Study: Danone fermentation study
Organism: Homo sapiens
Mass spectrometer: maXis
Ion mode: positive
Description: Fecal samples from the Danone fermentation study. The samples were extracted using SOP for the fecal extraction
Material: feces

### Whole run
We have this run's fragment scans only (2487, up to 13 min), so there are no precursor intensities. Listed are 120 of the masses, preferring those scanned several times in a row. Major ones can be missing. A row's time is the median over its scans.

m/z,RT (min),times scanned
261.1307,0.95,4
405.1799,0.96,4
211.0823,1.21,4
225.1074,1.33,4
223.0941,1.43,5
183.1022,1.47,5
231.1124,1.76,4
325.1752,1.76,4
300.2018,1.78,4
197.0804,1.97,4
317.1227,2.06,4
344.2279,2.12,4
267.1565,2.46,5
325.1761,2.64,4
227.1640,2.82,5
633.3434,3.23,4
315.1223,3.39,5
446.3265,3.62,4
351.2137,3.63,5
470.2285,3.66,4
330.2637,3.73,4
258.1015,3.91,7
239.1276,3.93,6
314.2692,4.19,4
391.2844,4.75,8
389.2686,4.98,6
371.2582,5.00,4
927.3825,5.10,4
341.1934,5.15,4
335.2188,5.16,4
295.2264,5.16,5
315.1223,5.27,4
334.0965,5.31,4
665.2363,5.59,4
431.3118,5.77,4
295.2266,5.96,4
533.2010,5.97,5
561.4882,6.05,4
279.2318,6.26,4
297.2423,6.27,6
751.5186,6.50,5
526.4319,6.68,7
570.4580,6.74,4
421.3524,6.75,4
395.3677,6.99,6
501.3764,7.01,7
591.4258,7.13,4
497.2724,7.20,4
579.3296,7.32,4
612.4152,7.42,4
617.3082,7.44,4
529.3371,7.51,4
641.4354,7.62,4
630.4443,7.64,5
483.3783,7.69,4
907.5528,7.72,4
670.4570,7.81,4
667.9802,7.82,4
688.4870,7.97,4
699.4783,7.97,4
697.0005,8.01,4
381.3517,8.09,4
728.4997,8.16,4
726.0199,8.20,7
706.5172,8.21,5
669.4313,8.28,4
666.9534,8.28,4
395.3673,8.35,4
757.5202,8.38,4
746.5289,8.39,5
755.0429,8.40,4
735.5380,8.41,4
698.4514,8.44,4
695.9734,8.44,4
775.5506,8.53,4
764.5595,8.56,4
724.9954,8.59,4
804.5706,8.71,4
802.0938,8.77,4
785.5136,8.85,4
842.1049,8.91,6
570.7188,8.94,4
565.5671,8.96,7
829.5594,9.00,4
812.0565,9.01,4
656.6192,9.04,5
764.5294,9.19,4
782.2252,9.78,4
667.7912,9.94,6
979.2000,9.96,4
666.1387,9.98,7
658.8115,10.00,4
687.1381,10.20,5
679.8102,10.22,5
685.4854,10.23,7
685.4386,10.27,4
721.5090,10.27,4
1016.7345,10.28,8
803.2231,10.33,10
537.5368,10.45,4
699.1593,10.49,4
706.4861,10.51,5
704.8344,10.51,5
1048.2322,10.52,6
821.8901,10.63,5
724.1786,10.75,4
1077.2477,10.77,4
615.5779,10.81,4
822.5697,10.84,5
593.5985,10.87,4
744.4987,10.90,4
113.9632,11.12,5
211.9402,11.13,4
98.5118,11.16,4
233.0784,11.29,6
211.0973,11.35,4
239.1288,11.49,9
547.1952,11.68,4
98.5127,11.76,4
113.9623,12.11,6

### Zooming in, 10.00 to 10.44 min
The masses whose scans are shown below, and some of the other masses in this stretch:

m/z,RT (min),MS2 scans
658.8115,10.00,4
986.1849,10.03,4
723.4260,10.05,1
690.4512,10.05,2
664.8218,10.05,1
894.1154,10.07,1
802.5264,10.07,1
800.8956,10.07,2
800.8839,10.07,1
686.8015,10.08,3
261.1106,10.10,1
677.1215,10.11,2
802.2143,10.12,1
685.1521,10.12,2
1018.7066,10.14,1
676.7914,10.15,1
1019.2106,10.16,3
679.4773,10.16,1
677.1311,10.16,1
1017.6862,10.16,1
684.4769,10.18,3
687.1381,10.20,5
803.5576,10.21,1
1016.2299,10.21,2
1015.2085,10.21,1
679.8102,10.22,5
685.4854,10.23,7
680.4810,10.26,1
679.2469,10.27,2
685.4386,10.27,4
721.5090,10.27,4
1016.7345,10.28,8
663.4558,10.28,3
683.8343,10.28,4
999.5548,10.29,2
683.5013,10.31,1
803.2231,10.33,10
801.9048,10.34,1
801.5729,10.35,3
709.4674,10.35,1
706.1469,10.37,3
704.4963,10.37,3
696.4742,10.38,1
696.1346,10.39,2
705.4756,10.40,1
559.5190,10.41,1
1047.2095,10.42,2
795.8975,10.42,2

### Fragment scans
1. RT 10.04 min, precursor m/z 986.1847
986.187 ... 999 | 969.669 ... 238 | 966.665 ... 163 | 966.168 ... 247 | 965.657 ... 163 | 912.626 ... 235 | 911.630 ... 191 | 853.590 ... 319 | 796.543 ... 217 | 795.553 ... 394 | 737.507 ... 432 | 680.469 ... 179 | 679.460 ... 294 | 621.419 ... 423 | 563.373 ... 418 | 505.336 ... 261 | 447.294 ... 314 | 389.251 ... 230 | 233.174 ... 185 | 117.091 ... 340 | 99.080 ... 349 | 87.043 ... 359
By mass alone: 117.091 C6H13O2+, 99.080 C6H11O+.

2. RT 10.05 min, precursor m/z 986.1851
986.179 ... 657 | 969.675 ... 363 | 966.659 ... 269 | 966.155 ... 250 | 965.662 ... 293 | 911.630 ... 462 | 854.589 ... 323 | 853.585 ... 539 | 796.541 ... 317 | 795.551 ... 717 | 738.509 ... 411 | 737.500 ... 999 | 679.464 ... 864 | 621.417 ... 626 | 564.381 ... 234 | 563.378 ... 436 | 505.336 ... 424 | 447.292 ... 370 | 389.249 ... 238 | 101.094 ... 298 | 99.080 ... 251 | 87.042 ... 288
By mass alone: 99.080 C6H11O+.

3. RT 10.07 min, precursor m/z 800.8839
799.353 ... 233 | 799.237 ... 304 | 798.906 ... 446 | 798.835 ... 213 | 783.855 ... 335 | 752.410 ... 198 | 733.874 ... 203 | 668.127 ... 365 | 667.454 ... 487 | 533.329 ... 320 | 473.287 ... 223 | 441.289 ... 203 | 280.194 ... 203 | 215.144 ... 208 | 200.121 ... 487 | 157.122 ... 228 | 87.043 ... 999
Mass differences fit NH3 to 783.855. By mass alone: 157.122 C9H17O2+.

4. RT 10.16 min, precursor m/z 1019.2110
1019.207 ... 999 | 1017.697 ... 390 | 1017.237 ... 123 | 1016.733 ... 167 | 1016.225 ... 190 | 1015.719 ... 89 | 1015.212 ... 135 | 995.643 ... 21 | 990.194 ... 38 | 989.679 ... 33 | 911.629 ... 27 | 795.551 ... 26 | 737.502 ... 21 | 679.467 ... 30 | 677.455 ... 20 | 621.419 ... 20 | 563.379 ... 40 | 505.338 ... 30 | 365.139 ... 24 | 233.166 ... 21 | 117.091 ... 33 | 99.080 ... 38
By mass alone: 117.091 C6H13O2+, 99.080 C6H11O+.

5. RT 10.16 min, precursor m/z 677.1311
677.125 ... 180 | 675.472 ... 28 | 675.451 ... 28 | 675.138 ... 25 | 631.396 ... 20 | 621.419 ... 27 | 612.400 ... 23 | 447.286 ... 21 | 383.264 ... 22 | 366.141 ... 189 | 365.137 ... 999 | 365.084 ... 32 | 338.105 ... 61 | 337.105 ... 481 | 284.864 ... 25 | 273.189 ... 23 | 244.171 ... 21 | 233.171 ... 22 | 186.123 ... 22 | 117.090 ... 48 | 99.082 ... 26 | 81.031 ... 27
C23H29ClF3N4O14+ fits the precursor's mass; [M+H]+ of C23H28ClF3N4O14. Structure not assigned.
Annotated peaks: 117.090: C6H13O2+; 677.125: C23H29ClF3N4O14+ (precursor)

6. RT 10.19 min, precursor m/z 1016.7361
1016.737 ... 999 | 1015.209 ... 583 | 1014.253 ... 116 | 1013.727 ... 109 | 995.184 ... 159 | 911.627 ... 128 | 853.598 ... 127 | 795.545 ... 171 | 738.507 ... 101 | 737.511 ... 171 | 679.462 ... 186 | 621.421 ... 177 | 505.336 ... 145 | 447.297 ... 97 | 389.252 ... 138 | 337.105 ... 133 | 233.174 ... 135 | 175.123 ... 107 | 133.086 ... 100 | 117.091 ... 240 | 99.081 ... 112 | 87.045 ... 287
By mass alone: 117.091 C6H13O2+.

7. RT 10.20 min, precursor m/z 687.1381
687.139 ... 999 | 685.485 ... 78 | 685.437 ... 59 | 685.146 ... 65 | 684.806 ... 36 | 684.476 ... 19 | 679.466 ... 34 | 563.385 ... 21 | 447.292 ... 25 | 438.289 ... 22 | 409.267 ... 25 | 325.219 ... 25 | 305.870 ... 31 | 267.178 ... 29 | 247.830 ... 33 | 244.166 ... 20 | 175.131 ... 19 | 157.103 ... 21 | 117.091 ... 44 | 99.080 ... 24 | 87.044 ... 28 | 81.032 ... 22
By mass alone: 117.091 C6H13O2+, 99.080 C6H11O+, 87.044 C4H7O2+.

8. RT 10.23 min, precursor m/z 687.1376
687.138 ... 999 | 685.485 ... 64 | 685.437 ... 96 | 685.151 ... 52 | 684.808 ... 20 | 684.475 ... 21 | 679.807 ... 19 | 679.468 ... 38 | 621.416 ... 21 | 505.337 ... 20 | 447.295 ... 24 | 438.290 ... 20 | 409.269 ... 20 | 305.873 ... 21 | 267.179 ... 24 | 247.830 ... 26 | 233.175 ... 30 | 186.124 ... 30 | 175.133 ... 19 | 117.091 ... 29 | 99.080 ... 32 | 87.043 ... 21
By mass alone: 117.091 C6H13O2+, 99.080 C6H11O+.

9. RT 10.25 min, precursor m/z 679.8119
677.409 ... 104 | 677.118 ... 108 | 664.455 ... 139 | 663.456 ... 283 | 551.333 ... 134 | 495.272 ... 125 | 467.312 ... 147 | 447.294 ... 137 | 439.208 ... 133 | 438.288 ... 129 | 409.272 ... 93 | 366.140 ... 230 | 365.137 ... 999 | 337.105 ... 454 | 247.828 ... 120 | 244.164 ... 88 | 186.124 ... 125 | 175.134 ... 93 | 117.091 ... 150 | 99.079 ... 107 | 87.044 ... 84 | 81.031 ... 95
By mass alone: 117.091 C6H13O2+, 87.044 C4H7O2+.

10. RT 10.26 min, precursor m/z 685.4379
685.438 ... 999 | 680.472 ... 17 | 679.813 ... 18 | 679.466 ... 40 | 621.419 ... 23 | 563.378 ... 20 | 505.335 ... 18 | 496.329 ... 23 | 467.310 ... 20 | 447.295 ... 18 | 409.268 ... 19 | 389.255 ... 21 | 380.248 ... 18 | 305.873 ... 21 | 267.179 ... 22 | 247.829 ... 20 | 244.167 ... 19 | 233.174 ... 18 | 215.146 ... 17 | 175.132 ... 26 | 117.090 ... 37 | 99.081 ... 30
Tentative composition C42H63NaO4P+. Another ion of the same compound would help confirm this.

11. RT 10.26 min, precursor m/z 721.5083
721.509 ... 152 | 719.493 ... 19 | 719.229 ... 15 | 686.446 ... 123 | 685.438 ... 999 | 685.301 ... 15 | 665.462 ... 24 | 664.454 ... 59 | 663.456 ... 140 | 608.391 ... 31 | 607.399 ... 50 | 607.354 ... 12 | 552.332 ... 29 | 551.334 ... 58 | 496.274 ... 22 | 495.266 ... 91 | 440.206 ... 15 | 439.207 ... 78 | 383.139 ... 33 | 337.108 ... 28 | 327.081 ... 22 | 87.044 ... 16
Tentative composition C44H70N2O4P+. Another ion of the same compound would help confirm this. Much of the strong signal is not assigned to this ion.

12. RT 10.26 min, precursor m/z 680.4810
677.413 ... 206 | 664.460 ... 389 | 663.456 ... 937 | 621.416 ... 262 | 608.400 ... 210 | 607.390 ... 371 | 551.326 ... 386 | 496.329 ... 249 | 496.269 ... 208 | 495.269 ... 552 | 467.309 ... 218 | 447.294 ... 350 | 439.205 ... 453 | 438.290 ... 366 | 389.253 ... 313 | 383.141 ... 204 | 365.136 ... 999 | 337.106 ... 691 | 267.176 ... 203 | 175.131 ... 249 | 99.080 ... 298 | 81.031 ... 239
Tentative composition C42H67NO4P+. A better scan would help confirm this.

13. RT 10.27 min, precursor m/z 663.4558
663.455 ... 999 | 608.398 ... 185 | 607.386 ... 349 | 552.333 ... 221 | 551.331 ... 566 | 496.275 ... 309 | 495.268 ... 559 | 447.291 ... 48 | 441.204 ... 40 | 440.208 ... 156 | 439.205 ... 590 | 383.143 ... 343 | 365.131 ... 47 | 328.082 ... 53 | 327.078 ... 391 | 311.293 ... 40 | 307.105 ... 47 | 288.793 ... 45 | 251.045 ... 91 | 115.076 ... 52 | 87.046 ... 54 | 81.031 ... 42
Tentative composition C42H64O4P+. A better scan would help confirm this.

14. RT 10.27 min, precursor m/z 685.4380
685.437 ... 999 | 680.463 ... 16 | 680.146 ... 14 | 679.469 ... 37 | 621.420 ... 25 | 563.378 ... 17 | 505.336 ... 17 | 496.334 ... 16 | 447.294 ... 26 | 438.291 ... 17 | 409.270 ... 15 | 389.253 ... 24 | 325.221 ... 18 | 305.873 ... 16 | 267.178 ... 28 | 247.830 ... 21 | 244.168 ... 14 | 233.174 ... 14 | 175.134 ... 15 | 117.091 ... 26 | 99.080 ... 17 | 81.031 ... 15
Tentative composition C42H63NaO4P+. Another ion of the same compound would help confirm this.

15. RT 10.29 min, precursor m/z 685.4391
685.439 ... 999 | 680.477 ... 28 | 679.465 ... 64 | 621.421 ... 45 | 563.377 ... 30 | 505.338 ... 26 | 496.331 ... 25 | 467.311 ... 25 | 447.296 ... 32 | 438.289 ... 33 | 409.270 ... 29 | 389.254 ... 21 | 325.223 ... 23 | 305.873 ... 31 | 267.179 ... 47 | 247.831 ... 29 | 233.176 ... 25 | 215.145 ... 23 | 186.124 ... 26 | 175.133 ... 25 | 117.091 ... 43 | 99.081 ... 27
Mass differences fit CH2O2 + H2O to 621.421. By mass alone: 117.091 C6H13O2+.

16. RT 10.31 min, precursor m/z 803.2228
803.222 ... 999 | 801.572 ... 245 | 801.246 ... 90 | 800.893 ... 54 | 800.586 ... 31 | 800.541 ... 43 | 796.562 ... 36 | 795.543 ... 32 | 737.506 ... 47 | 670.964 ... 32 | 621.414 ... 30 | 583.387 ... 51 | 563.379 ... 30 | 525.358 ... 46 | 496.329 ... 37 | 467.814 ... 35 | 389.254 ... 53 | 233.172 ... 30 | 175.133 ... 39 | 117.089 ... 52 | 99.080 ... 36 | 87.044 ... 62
By mass alone: 99.080 C6H11O+, 87.044 C4H7O2+.

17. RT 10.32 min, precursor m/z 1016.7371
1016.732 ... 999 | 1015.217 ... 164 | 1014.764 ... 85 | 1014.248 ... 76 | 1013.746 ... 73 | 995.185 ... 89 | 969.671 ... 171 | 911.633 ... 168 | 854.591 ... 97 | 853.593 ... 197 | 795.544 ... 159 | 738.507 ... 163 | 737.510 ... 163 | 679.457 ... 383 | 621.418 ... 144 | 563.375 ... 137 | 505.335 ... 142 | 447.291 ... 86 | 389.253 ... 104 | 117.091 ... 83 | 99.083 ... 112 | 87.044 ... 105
By mass alone: 117.091 C6H13O2+, 87.044 C4H7O2+.

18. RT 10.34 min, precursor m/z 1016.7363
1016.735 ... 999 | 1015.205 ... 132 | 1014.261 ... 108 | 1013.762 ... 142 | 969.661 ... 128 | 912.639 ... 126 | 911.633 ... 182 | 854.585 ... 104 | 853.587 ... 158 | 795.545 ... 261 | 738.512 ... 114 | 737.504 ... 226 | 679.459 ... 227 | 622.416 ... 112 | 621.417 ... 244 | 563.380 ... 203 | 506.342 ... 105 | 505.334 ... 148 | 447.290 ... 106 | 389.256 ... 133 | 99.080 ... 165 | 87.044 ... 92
By mass alone: 99.080 C6H11O+, 87.044 C4H7O2+.

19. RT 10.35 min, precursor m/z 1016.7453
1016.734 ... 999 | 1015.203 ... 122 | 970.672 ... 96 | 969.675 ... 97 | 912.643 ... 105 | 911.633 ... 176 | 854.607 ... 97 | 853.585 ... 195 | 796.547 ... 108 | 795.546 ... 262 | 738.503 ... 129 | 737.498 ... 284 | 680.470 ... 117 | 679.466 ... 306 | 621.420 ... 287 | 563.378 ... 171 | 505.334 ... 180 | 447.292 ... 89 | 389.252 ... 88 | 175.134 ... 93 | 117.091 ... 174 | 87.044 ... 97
By mass alone: 117.091 C6H13O2+, 87.044 C4H7O2+.

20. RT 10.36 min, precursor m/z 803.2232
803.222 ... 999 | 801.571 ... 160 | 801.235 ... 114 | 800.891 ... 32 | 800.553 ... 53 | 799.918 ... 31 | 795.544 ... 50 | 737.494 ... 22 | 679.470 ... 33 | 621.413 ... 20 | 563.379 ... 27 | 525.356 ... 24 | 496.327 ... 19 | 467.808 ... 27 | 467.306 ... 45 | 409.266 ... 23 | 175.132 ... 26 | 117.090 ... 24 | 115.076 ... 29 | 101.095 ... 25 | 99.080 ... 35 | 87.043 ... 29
By mass alone: 115.076 C6H11O2+, 99.080 C6H11O+.

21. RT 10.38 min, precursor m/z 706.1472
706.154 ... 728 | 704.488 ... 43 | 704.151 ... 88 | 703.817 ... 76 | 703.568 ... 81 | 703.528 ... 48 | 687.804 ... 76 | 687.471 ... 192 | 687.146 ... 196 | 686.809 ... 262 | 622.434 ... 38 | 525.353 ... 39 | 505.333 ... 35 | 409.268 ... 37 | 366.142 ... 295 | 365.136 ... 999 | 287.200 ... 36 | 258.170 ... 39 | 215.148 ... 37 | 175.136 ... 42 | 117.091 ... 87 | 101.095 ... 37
By mass alone: 117.091 C6H13O2+. Tentative formulas, best first: C27H31F2N3O15P+, score 1.00. If right, neutral C27H30F2N3O15P, [M+H]+.

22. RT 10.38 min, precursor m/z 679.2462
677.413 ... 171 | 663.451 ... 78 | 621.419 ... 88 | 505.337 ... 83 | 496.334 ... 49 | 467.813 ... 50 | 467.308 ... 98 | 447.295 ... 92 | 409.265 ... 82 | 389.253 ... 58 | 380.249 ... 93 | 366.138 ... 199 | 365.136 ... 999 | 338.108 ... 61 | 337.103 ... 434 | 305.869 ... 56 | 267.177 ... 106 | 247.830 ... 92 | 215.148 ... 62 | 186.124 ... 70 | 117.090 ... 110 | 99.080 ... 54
Tentative composition C35H35N8O5S+. A better scan would help confirm this.
Possible structures for C35H34N8O5S [M+H]+ (probability): 0.13 [C-]#[N+]C(=Cc1cc2c(s1)-c1ccc(N(C)CCOC(=O)NCc3ccc(COc4nc(N)nc5nc[nH]c45)cc3)cc1C2(C)C)C(=O)OC; 0.08 COC(=O)C(C#N)=Cc1cc2c(s1)-c1ccc(N(C)CCOC(=O)NCc3ccc(COc4nc(N)nc5nc[nH]c45)cc3)cc1C2(C)C; 0.79 other
Annotated peaks: 99.080: C6H11O+; 117.090: C6H13O2+; 365.136: C20H19N3O4+•

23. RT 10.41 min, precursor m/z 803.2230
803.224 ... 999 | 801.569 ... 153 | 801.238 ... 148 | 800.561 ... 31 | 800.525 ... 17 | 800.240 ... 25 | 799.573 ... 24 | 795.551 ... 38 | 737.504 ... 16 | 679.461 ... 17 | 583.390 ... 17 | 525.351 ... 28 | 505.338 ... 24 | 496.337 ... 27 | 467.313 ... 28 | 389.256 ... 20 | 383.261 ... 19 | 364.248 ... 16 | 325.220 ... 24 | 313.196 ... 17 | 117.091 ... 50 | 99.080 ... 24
By mass alone: 117.091 C6H13O2+, 99.080 C6H11O+.

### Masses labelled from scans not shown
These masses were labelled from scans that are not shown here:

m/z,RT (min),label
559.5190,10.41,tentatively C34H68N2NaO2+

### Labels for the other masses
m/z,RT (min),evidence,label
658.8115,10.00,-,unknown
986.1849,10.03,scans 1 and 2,unknown
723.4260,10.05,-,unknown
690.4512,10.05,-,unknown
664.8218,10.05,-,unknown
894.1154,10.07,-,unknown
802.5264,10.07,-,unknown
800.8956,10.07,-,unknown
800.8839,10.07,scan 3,unknown
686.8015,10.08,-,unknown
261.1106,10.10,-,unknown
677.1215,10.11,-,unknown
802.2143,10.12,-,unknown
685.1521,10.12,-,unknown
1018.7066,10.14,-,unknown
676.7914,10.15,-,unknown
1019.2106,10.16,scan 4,unknown
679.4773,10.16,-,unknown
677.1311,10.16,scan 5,probably C23H28ClF3N4O14 [M+H]+
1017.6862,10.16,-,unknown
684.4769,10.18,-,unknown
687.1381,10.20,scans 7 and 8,unknown
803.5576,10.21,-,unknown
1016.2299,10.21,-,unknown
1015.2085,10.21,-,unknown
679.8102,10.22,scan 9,unknown
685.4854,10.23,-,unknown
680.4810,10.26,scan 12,tentatively C42H67NO4P+
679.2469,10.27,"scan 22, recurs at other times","tentatively C35H35N8O5S+ (perhaps background, or a peak's tail)"
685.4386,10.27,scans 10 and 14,tentatively C42H63NaO4P+
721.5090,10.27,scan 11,tentatively C44H70N2O4P+ (the spectrum may be mixed)
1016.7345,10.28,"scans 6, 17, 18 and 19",unknown
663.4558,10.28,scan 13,tentatively C42H64O4P+
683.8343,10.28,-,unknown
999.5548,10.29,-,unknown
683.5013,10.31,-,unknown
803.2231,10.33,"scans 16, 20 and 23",unknown
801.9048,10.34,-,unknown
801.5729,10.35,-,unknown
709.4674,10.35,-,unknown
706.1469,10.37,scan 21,unknown
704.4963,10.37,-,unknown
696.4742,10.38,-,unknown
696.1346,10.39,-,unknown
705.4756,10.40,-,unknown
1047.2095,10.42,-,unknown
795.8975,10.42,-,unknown